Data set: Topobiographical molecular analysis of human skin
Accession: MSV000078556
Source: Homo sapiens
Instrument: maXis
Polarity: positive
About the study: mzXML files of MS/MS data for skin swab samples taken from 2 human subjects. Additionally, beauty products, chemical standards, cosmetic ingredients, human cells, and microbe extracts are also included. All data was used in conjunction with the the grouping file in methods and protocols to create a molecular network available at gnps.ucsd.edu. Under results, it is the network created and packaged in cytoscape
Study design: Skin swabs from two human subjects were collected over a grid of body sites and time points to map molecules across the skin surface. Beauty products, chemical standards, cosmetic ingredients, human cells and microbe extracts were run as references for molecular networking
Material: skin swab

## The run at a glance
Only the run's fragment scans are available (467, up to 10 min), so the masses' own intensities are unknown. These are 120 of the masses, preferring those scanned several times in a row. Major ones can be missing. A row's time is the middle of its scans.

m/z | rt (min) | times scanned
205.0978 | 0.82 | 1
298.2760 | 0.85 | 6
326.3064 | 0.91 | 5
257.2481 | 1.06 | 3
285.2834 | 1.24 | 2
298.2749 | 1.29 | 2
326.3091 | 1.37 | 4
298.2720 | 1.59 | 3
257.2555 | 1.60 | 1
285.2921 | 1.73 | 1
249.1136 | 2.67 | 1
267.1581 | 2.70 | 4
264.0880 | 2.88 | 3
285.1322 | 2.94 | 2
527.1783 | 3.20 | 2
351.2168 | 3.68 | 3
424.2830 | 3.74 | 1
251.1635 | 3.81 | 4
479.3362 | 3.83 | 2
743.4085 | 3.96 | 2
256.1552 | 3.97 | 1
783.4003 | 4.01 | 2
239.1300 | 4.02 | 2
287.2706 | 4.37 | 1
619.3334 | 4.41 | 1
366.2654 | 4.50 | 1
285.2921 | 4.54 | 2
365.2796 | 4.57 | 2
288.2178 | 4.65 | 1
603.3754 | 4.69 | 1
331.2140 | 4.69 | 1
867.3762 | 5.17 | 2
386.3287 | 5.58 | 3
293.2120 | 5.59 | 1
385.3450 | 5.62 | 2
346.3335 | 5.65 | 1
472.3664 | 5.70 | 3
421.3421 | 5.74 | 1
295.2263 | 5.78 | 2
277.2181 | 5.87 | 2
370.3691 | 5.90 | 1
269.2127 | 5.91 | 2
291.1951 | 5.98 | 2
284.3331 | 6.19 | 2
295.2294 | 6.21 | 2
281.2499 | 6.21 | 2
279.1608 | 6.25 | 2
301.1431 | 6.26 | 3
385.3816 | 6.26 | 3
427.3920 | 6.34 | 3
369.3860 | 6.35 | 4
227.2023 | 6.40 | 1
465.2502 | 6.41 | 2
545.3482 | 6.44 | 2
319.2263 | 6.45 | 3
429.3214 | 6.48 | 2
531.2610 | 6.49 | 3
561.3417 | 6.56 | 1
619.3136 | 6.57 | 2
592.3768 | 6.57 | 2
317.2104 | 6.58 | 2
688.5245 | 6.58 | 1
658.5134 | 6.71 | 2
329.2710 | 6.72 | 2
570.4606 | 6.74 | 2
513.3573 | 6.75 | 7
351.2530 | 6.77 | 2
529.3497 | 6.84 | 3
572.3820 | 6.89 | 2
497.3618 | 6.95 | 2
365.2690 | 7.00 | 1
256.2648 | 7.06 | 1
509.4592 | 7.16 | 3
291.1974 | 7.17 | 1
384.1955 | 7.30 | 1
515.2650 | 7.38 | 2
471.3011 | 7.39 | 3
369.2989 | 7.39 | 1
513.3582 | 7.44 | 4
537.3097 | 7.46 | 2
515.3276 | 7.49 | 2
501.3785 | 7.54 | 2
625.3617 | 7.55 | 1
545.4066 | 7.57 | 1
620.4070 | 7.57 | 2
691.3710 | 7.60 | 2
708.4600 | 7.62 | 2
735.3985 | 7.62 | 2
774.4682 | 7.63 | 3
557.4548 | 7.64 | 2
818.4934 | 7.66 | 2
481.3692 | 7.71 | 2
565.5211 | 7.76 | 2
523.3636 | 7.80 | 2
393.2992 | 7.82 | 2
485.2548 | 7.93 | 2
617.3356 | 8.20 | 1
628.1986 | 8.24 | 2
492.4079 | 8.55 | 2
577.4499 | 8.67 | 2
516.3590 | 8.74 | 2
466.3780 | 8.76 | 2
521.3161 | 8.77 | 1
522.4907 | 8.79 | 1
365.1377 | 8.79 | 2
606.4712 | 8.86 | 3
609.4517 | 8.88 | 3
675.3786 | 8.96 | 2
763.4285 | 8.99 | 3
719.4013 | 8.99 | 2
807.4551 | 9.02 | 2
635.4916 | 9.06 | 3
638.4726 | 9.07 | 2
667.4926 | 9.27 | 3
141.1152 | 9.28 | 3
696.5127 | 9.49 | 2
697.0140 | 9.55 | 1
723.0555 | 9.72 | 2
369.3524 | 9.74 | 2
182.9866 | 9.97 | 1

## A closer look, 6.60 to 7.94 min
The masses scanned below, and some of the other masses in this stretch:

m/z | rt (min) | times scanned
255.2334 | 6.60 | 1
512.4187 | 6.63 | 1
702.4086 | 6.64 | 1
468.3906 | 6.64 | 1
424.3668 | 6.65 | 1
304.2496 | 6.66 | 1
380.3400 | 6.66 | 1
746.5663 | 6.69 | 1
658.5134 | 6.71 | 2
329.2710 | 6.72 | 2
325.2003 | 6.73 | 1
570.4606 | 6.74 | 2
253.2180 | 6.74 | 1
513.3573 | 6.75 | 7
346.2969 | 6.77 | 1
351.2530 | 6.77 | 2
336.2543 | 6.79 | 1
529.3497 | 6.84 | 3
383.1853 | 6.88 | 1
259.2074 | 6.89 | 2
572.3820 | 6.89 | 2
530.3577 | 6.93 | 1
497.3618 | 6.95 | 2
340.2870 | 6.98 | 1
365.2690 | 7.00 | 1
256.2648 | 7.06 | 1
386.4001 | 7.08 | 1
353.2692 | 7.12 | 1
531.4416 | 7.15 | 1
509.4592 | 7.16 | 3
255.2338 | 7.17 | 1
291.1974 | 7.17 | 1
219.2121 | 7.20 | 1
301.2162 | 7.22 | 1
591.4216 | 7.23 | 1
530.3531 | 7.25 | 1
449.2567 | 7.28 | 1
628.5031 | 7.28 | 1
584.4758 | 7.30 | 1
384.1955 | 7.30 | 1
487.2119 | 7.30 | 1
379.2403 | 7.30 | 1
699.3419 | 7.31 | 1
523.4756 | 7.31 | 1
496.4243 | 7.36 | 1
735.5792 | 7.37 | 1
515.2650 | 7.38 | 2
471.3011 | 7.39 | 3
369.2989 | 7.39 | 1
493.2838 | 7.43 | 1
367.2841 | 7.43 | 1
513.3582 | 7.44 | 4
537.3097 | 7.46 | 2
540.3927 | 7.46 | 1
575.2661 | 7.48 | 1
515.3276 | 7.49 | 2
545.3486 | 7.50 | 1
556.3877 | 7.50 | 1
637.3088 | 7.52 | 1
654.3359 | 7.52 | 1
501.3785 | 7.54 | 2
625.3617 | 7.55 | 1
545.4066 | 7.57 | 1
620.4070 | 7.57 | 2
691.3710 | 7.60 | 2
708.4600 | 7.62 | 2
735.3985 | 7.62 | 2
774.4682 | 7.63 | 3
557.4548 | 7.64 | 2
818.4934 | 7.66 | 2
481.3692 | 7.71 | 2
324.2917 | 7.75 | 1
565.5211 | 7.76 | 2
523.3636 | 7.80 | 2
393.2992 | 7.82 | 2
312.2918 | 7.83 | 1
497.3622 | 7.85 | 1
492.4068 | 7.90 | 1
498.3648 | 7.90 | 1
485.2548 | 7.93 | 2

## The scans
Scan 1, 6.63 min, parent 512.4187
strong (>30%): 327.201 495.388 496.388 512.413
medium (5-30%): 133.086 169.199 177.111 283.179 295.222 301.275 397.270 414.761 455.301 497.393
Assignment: Likely formula C26H54O8 ([M+NH4]+, ion C26H58NO8+).

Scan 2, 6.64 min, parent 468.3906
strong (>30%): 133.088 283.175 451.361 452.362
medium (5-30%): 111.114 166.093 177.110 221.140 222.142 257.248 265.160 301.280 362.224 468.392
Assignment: Tentative composition C24H54NO7+. This scan alone may not settle the call.
Assigned peaks: 451.361 C24H51O7+ (NH3 lost); 283.175 C12H27O7+; 257.248 C16H33O2+; 111.114 C8H15+

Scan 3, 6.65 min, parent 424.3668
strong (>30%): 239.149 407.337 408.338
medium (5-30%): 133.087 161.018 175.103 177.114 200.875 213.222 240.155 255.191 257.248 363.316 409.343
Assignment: Tentative composition C22H50NO6+.
Assigned peaks: 407.337 C22H47O6+ (NH3 lost); 239.149 C10H23O6+; 213.222 C14H29O+

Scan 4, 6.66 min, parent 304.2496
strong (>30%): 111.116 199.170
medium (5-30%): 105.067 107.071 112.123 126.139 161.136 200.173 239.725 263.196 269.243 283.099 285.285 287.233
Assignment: Tentative composition C16H34NO4+.
Assigned peaks: 199.170 C12H23O2+; 111.116 C8H15+; 107.071 C4H11O3+

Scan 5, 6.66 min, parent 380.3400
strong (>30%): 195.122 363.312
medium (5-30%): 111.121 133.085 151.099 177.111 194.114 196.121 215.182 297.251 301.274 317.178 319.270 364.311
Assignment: [M+NH4]+ of C20H42O5; a weak lead is 3,6,9,12-Tetraoxatetracosan-1-ol, CCCCCCCCCCCCOCCOCCOCCOCCO or something close to it. Class: Organooxygen compounds.
Assigned peaks: 363.312 C20H43O5+ (NH3 lost); 301.274 C18H37O3+; 195.122 C8H19O5+

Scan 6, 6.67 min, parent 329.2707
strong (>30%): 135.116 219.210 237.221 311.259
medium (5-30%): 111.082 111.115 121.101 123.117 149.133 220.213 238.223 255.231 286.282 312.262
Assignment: Likely the lipid MG 16:1 (C19H36O4, [M+H]+).
Assigned peaks: 311.259 C19H35O3+ (H2O lost); 255.231 C16H31O2+ (C3H6O2 lost); 237.221 C16H29O+ (C3H8O3 lost); 219.210 C16H27+; 149.133 C11H17+; 135.116 C10H15+; 123.117 C9H15+; 121.101 C9H13+; 111.115 C8H15+; 111.082 C7H11O+

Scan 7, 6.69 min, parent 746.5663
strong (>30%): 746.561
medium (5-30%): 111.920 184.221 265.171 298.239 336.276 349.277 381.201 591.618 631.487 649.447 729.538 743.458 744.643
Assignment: Tentative composition C37H80NO13+. This scan alone may not settle the call.

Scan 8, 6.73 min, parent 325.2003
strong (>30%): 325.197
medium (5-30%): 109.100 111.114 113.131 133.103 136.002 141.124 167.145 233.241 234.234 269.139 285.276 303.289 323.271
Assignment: The ion is C16H30NaO5+. Another ion of the same compound would help confirm this.

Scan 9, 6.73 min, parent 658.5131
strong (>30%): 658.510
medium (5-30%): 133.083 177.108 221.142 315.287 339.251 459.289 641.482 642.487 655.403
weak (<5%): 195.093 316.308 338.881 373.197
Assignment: The ion is C33H72NO11+. Class: Organooxygen compounds. This scan alone may not settle the call.
Assigned peaks: 658.510 C33H72NO11+ precursor; 641.482 C33H69O11+ (NH3 lost); 339.251 C20H35O4+; 315.287 C19H39O3+; 133.083 C6H13O3+

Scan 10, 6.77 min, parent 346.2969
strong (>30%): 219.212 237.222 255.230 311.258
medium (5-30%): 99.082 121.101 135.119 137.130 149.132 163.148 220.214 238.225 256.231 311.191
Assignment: Comes out with scan 6, and together they fit one molecule, C19H36O4, as [M+H]+ there and [M+NH4]+ here. So this ion is probably C19H40NO4+.
Assigned peaks: 311.258 C19H35O3+ (H2O + NH3 lost); 255.230 C16H31O2+ (C3H9NO2 lost); 237.222 C16H29O+; 219.212 C16H27+; 163.148 C12H19+; 149.132 C11H17+; 137.130 C10H17+; 121.101 C9H13+; 99.082 C6H11O+

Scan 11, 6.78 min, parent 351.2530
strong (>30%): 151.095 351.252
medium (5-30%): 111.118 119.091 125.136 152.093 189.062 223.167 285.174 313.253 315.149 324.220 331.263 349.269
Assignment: Elutes with scan 6, and together they fit one molecule, C19H36O4, as [M+H]+ there and [M+Na]+ here. So this ion is probably C19H36NaO4+.

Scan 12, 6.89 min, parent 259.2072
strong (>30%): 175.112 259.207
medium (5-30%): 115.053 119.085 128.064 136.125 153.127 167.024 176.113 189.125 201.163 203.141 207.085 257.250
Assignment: [M+H]+ of C18H26O; best candidate, uncertain: Tonalide, CC(=O)c1cc2c(cc1C)C(C)(C)C(C)CC2(C)C.
Assigned peaks: 259.207 C18H27O+ precursor; 203.141 C14H19O+ (C4H8 lost); 201.163 C15H21+ (C3H6O lost); 189.125 C13H17O+ (C5H10 lost); 175.112 C12H15O+ (C6H12 lost); 153.127 C10H17O+; 119.085 C9H11+; 115.053 C9H7+
Chance of each structure for C18H26O [M+H]+: Tonalide, CC(=O)c1cc2c(cc1C)C(C)(C)C(C)CC2(C)C: 0.58; Versalide, CCc1cc2c(cc1C(C)=O)C(C)(C)CCC2(C)C: 0.05; traseolide, CC(=O)c1cc2c(cc1C)C(C)(C)C(C)C2C(C)C: 0.04; CC(=O)c1cc2c(cc1C)C(C)(C)CC(C)C2(C)C: 0.04; something else: 0.29

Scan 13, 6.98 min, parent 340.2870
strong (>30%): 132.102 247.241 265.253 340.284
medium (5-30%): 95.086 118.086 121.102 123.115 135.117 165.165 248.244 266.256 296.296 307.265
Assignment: Tentative composition C20H38NO3+.
Assigned peaks: 340.284 C20H38NO3+ precursor; 296.296 C19H38NO+ (CO2 lost); 265.253 C18H33O+ (C2H5NO2 lost); 247.241 C18H31+ (C2H7NO3 lost); 135.117 C10H15+; 132.102 C6H14NO2+; 123.115 C9H15+; 121.102 C9H13+; 118.086 C5H12NO2+; 95.086 C7H11+

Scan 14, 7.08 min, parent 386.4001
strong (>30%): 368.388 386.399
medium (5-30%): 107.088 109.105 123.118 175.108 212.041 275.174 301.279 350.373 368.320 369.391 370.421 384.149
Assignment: Tentative composition C24H52NO2+.
Assigned peaks: 386.399 C24H52NO2+ precursor; 368.388 C24H50NO+ (H2O lost); 350.373 C24H48N+ (2 H2O lost)

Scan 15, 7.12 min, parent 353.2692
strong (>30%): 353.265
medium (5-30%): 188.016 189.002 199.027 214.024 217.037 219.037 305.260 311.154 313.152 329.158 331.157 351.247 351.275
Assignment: Tentative composition C21H37O4+. This scan alone may not settle the call. Some main peaks are unassigned, so the spectrum may be mixed.

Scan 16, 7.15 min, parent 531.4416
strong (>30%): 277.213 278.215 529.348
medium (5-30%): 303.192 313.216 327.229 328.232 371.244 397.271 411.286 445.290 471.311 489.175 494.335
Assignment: The ion is C32H60NaO4+. Another ion of the same compound would help confirm this. Some main peaks are unassigned, so the spectrum may be mixed.

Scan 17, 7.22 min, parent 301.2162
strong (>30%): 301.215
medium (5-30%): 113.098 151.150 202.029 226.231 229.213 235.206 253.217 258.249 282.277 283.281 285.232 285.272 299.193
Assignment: Tentative composition C18H30NaO2+. Another ion of the same compound would help confirm this.

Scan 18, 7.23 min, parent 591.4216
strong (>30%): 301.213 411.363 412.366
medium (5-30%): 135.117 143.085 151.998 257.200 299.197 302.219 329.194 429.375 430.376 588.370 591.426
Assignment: Likely formula C35H58O7 ([M+H]+, ion C35H59O7+). This scan alone may not settle the call.
Assigned peaks: 591.426 C35H59O7+ precursor; 429.375 C29H49O2+; 411.363 C29H47O+; 329.194 C17H29O6+; 301.213 C20H29O2+; 299.197 C20H27O2+; 143.085 C11H11+; 135.117 C10H15+
Chance of each structure for C35H58O7 [M+H]+: CCC(CCC(C)C1CCC2C3C(=O)C=C4CC(OC5OC(CO)C(O)C(O)C5O)CCC4(C)C3CCC12C)C(C)C: 0.33; something else: 0.67

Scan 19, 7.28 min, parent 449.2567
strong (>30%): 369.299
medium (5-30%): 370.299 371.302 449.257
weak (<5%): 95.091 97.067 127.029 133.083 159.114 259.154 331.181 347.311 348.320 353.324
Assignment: Likely 2-[2-(2-tetradecoxyethoxy)ethoxy]ethyl hydrogen sulfate, CCCCCCCCCCCCCCOCCOCCOCCOS(=O)(=O)O or a close isomer (C20H42O7S, [M+Na]+). Class: Organic sulfuric acids and derivatives.
Assigned peaks: 449.257 C20H42NaO7S+ precursor; 369.299 C20H42NaO4+ (SO3 lost)

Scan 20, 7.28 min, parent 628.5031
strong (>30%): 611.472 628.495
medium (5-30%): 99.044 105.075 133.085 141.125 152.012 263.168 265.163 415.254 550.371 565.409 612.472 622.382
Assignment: Tentative composition C32H70NO10+. This scan alone may not settle the call.

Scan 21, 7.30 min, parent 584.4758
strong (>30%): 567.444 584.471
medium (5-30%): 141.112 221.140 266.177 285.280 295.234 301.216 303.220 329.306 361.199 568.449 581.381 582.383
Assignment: The ion is C30H66NO9+. This scan alone may not settle the call.

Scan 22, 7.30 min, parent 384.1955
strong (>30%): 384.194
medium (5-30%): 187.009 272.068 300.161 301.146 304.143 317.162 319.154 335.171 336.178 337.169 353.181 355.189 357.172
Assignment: Tentative composition C24H27NNaO2+. Another ion of the same compound would help confirm this.

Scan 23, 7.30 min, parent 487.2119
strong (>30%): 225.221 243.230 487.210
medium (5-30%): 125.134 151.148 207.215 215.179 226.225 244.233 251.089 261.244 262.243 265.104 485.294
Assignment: Tentative composition C20H41KNaO7S+. Another ion of the same compound would help confirm this.
Assigned peaks: 487.210 C20H41KNaO7S+ precursor; 261.244 C15H33O3+; 243.230 C15H31O2+; 225.221 C15H29O+; 151.148 C11H19+

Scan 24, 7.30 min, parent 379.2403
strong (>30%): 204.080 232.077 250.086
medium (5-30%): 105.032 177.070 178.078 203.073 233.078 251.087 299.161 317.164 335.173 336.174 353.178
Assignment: [M+NH4]+ of C24H27NO2; best candidate, uncertain: Octocrylene, CCCCC(CC)COC(=O)C(C#N)=C(c1ccccc1)c1ccccc1. Class: Benzene and substituted derivatives.
Assigned peaks: 335.173 C21H23N2O2+ (C3H8 lost); 317.164 C21H21N2O+; 250.086 C16H12NO2+; 204.080 C15H10N+; 177.070 C14H9+; 105.032 C7H5O+
Chance of each structure for C24H27NO2 [M+NH4]+: Octocrylene, CCCCC(CC)COC(=O)C(C#N)=C(c1ccccc1)c1ccccc1: 0.52; something else: 0.48

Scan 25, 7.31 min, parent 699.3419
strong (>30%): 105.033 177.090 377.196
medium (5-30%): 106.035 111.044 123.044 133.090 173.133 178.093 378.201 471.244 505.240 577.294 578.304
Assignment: Tentative composition C38H51O12+. Another ion of the same compound would help confirm this.
Assigned peaks: 577.294 C31H45O10+; 505.240 C27H37O9+; 471.244 C20H39O12+; 377.196 C21H29O6+; 177.090 C11H13O2+; 173.133 C13H17+; 123.044 C7H7O2+; 111.044 C6H7O2+; 105.033 C7H5O+

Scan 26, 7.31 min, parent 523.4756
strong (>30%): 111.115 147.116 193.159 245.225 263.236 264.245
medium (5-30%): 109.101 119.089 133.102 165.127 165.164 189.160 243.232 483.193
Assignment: Tentative composition C33H63O4+.
Assigned peaks: 263.236 C18H31O+; 245.225 C18H29+; 243.232 C15H31O2+; 193.159 C13H21O+; 165.164 C12H21+; 165.127 C11H17O+; 147.116 C11H15+; 111.115 C8H15+; 109.101 C8H13+

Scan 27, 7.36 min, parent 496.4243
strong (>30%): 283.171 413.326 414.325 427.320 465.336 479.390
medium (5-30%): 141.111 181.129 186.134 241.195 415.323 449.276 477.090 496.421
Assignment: Tentative composition C26H58NO7+. This scan alone may not settle the call. Some main peaks are unassigned, so the spectrum may be mixed.

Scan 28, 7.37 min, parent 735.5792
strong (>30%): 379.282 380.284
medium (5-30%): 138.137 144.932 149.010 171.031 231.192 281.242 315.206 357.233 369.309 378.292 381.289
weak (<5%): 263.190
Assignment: Tentative composition C42H80NaO8+. This scan alone may not settle the call.
Assigned peaks: 281.242 C16H34NaO2+; 231.192 C13H27O3+

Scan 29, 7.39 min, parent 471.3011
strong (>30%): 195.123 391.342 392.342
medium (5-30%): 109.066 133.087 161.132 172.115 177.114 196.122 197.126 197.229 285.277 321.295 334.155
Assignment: [M+H]+ of C22H46O8S; a weak lead is CCCCCCCCCCCCCCOCCOCCOCCOCCOS(=O)(=O)O or something close to it. This scan alone may not settle the call.
Assigned peaks: 391.342 C22H47O5+ (SO3 lost); 285.277 C18H37O2+; 195.123 C8H19O5+; 161.132 C12H17+; 133.087 C6H13O3+; 109.066 C7H9O+

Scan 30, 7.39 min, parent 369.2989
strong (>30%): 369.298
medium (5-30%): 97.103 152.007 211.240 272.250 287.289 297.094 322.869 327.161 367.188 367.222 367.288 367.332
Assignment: Tentative composition C22H41O4+. This scan alone may not settle the call.

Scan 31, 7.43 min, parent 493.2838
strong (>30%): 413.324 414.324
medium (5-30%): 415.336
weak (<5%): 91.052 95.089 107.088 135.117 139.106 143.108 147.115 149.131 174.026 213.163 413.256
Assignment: Appears at about the same time as scan 29, and together they fit one molecule, C22H46O8S, as [M+H]+ there and [M+Na]+ here. The ion is then C22H46NaO8S+.
Assigned peaks: 413.324 C22H46NaO5+ (SO3 lost)
Chance of each structure for C22H46O8S [M+Na]+: CCCCCCCCCCCCCCOCCOCCOCCOCCOS(=O)(=O)O: 0.32; something else: 0.68

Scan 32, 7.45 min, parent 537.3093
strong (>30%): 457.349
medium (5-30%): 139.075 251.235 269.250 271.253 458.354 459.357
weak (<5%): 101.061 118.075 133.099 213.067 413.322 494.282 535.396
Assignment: [M+Na]+ of C24H50O9S; a weak lead is CCCCCCCCCCCCCCOCCOCCOCCOCCOCCOS(=O)(=O)O or something close to it. Class: Organic sulfuric acids and derivatives. Another ion of the same compound would help confirm this.
Assigned peaks: 457.349 C24H50NaO6+ (SO3 lost); 139.075 C8H11O2+

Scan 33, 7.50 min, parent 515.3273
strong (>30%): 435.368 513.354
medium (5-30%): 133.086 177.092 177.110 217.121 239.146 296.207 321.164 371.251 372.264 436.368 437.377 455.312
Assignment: Comes out with scan 32, and together they fit one molecule, C24H50O9S, as [M+Na]+ there and [M+H]+ here. The ion is then C24H51O9S+.

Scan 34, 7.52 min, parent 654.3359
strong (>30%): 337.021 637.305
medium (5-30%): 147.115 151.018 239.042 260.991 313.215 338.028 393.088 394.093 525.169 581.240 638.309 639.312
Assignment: Tentative composition C33H54NO8P2+. The call may need more than this one scan.
Assigned peaks: 637.305 C33H51O8P2+ (NH3 lost); 581.240 C29H43O8P2+ (C4H11N lost); 394.093 C18H22NO5P2+; 239.042 C4H17O7P2+; 147.115 C11H15+
Chance of each structure for C33H50O8P2 [M+NH4]+: CC(C)(C)c1ccc(OP2(=O)OCC3(CO2)COP(=O)(Oc2ccc(C(C)(C)C)cc2C(C)(C)C)OC3)c(C(C)(C)C)c1: 0.25; something else: 0.75

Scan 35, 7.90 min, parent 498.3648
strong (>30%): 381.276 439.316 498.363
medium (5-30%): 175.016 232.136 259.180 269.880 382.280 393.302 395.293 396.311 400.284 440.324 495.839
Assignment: Tentative composition C25H48N5O5+. The call may need more than this one scan.
Assigned peaks: 498.363 C25H48N5O5+ precursor; 440.324 C22H42N5O4+ (C3H6O lost); 439.316 C24H43N2O5+ (CH5N3 lost); 259.180 C16H23N2O+

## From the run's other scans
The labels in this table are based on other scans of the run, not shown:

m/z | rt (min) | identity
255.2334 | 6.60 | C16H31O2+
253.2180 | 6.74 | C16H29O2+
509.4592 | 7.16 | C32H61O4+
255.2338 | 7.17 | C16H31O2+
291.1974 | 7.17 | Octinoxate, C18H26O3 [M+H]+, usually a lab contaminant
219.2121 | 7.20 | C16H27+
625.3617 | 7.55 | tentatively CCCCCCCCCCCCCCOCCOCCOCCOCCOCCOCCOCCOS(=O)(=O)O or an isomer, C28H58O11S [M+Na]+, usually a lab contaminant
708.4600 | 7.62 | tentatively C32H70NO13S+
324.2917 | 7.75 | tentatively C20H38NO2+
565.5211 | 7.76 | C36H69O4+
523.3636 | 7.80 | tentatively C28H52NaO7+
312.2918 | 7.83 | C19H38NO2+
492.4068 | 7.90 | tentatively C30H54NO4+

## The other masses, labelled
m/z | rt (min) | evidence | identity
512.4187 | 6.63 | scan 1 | probably C26H54O8 [M+NH4]+
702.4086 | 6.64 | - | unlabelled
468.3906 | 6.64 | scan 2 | tentatively C24H54NO7+
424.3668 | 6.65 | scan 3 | tentatively C22H50NO6+
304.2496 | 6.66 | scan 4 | tentatively C16H34NO4+
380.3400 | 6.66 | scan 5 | tentatively 3,6,9,12-Tetraoxatetracosan-1-ol or an isomer, C20H42O5 [M+NH4]+, usually a lab contaminant
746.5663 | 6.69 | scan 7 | tentatively C37H80NO13+
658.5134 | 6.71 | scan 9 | probably C33H72NO11+
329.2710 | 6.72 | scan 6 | likely MG 16:1, C19H36O4 [M+H]+
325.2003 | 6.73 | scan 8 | probably C16H30NaO5+
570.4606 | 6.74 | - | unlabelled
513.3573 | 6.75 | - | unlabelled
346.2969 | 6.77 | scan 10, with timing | probably [M+NH4]+ of the molecule that gives 329.2710 (likely MG 16:1)
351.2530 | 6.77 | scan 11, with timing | probably [M+Na]+ of the molecule that gives 329.2710 (likely MG 16:1)
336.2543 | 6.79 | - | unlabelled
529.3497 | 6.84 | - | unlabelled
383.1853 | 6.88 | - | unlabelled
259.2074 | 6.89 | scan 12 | tentatively Tonalide, C18H26O [M+H]+
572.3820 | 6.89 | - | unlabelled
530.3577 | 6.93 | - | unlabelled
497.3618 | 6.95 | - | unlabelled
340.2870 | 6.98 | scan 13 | tentatively C20H38NO3+
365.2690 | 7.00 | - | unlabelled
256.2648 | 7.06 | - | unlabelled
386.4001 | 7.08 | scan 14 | tentatively C24H52NO2+
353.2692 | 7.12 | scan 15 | tentatively C21H37O4+ (the spectrum may be mixed)
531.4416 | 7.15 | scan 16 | probably C32H60NaO4+ (the spectrum may be mixed)
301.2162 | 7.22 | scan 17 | tentatively C18H30NaO2+
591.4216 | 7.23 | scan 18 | probably C35H58O7 [M+H]+
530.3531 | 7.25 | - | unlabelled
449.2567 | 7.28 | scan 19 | likely 2-[2-(2-tetradecoxyethoxy)ethoxy]ethyl hydrogen sulfate or an isomer, C20H42O7S [M+Na]+, usually a lab contaminant
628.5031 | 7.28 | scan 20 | tentatively C32H70NO10+
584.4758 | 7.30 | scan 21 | probably C30H66NO9+
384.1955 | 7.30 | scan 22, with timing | probably [M+Na]+ of the molecule that gives 379.2403 (tentatively Octocrylene), usually a lab contaminant
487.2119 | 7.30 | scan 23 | tentatively C20H41KNaO7S+
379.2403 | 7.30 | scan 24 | tentatively Octocrylene, C24H27NO2 [M+NH4]+, usually a lab contaminant
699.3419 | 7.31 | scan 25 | tentatively C38H51O12+
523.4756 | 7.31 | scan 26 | tentatively C33H63O4+
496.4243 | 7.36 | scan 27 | tentatively C26H58NO7+ (the spectrum may be mixed)
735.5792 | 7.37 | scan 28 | tentatively C42H80NaO8+
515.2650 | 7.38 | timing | probably [M+2Na-H]+ of the molecule that gives 471.3011 (tentatively CCCCCCCCCCCCCCOCCOCCOCCOCCOS(=O)(=O)O or an isomer), usually a lab contaminant
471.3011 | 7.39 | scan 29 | tentatively CCCCCCCCCCCCCCOCCOCCOCCOCCOS(=O)(=O)O or an isomer, C22H46O8S [M+H]+, usually a lab contaminant
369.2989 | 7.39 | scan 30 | tentatively C22H41O4+
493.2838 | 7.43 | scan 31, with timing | probably [M+Na]+ of the molecule that gives 471.3011 (tentatively CCCCCCCCCCCCCCOCCOCCOCCOCCOS(=O)(=O)O or an isomer), usually a lab contaminant
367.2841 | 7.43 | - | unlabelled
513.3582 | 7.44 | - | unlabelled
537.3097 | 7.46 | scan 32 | tentatively CCCCCCCCCCCCCCOCCOCCOCCOCCOCCOS(=O)(=O)O or an isomer, C24H50O9S [M+Na]+, usually a lab contaminant
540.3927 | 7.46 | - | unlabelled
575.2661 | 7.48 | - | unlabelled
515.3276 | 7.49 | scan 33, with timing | probably [M+H]+ of the molecule that gives 537.3097 (tentatively CCCCCCCCCCCCCCOCCOCCOCCOCCOCCOS(=O)(=O)O or an isomer), usually a lab contaminant
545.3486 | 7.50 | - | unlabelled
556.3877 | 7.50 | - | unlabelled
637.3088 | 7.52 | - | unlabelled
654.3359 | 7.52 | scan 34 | tentatively C33H54NO8P2+
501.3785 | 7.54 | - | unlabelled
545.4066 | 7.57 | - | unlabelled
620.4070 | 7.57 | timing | probably [M+NH4]+ of the molecule that gives 625.3617 (C28H58O11S), usually a lab contaminant
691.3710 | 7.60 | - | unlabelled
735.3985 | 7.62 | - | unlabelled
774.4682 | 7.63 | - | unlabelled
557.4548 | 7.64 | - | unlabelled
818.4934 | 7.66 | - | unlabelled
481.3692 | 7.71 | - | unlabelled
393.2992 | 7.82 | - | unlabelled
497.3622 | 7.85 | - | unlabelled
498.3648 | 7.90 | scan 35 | tentatively C25H48N5O5+
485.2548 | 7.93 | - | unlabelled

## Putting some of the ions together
- At 6.72 min, 3 masses probably come from one molecule, likely MG 16:1 (C19H36O4): 329.2710 [M+H]+, 351.2530 [M+Na]+ and 346.2969 [M+NH4]+.
- At 7.30 min, 2 masses probably come from one molecule, tentatively Octocrylene (C24H27NO2), usually a lab contaminant: 379.2403 [M+NH4]+ and 384.1955 [M+Na]+.
- At 7.39 min, 3 masses probably come from one molecule, tentatively CCCCCCCCCCCCCCOCCOCCOCCOCCOS(=O)(=O)O or an isomer (C22H46O8S), usually a lab contaminant: 471.3011 [M+H]+, 493.2838 [M+Na]+ and 515.2650 [M+2Na-H]+.
- At 7.46 min, 2 masses probably come from one molecule, tentatively CCCCCCCCCCCCCCOCCOCCOCCOCCOCCOS(=O)(=O)O or an isomer (C24H50O9S), usually a lab contaminant: 537.3097 [M+Na]+ and 515.3276 [M+H]+.
- At 7.55 min, 2 masses probably come from one molecule, tentatively CCCCCCCCCCCCCCOCCOCCOCCOCCOCCOCCOCCOS(=O)(=O)O or an isomer (C28H58O11S), usually a lab contaminant: 625.3617 [M+Na]+ and 620.4070 [M+NH4]+.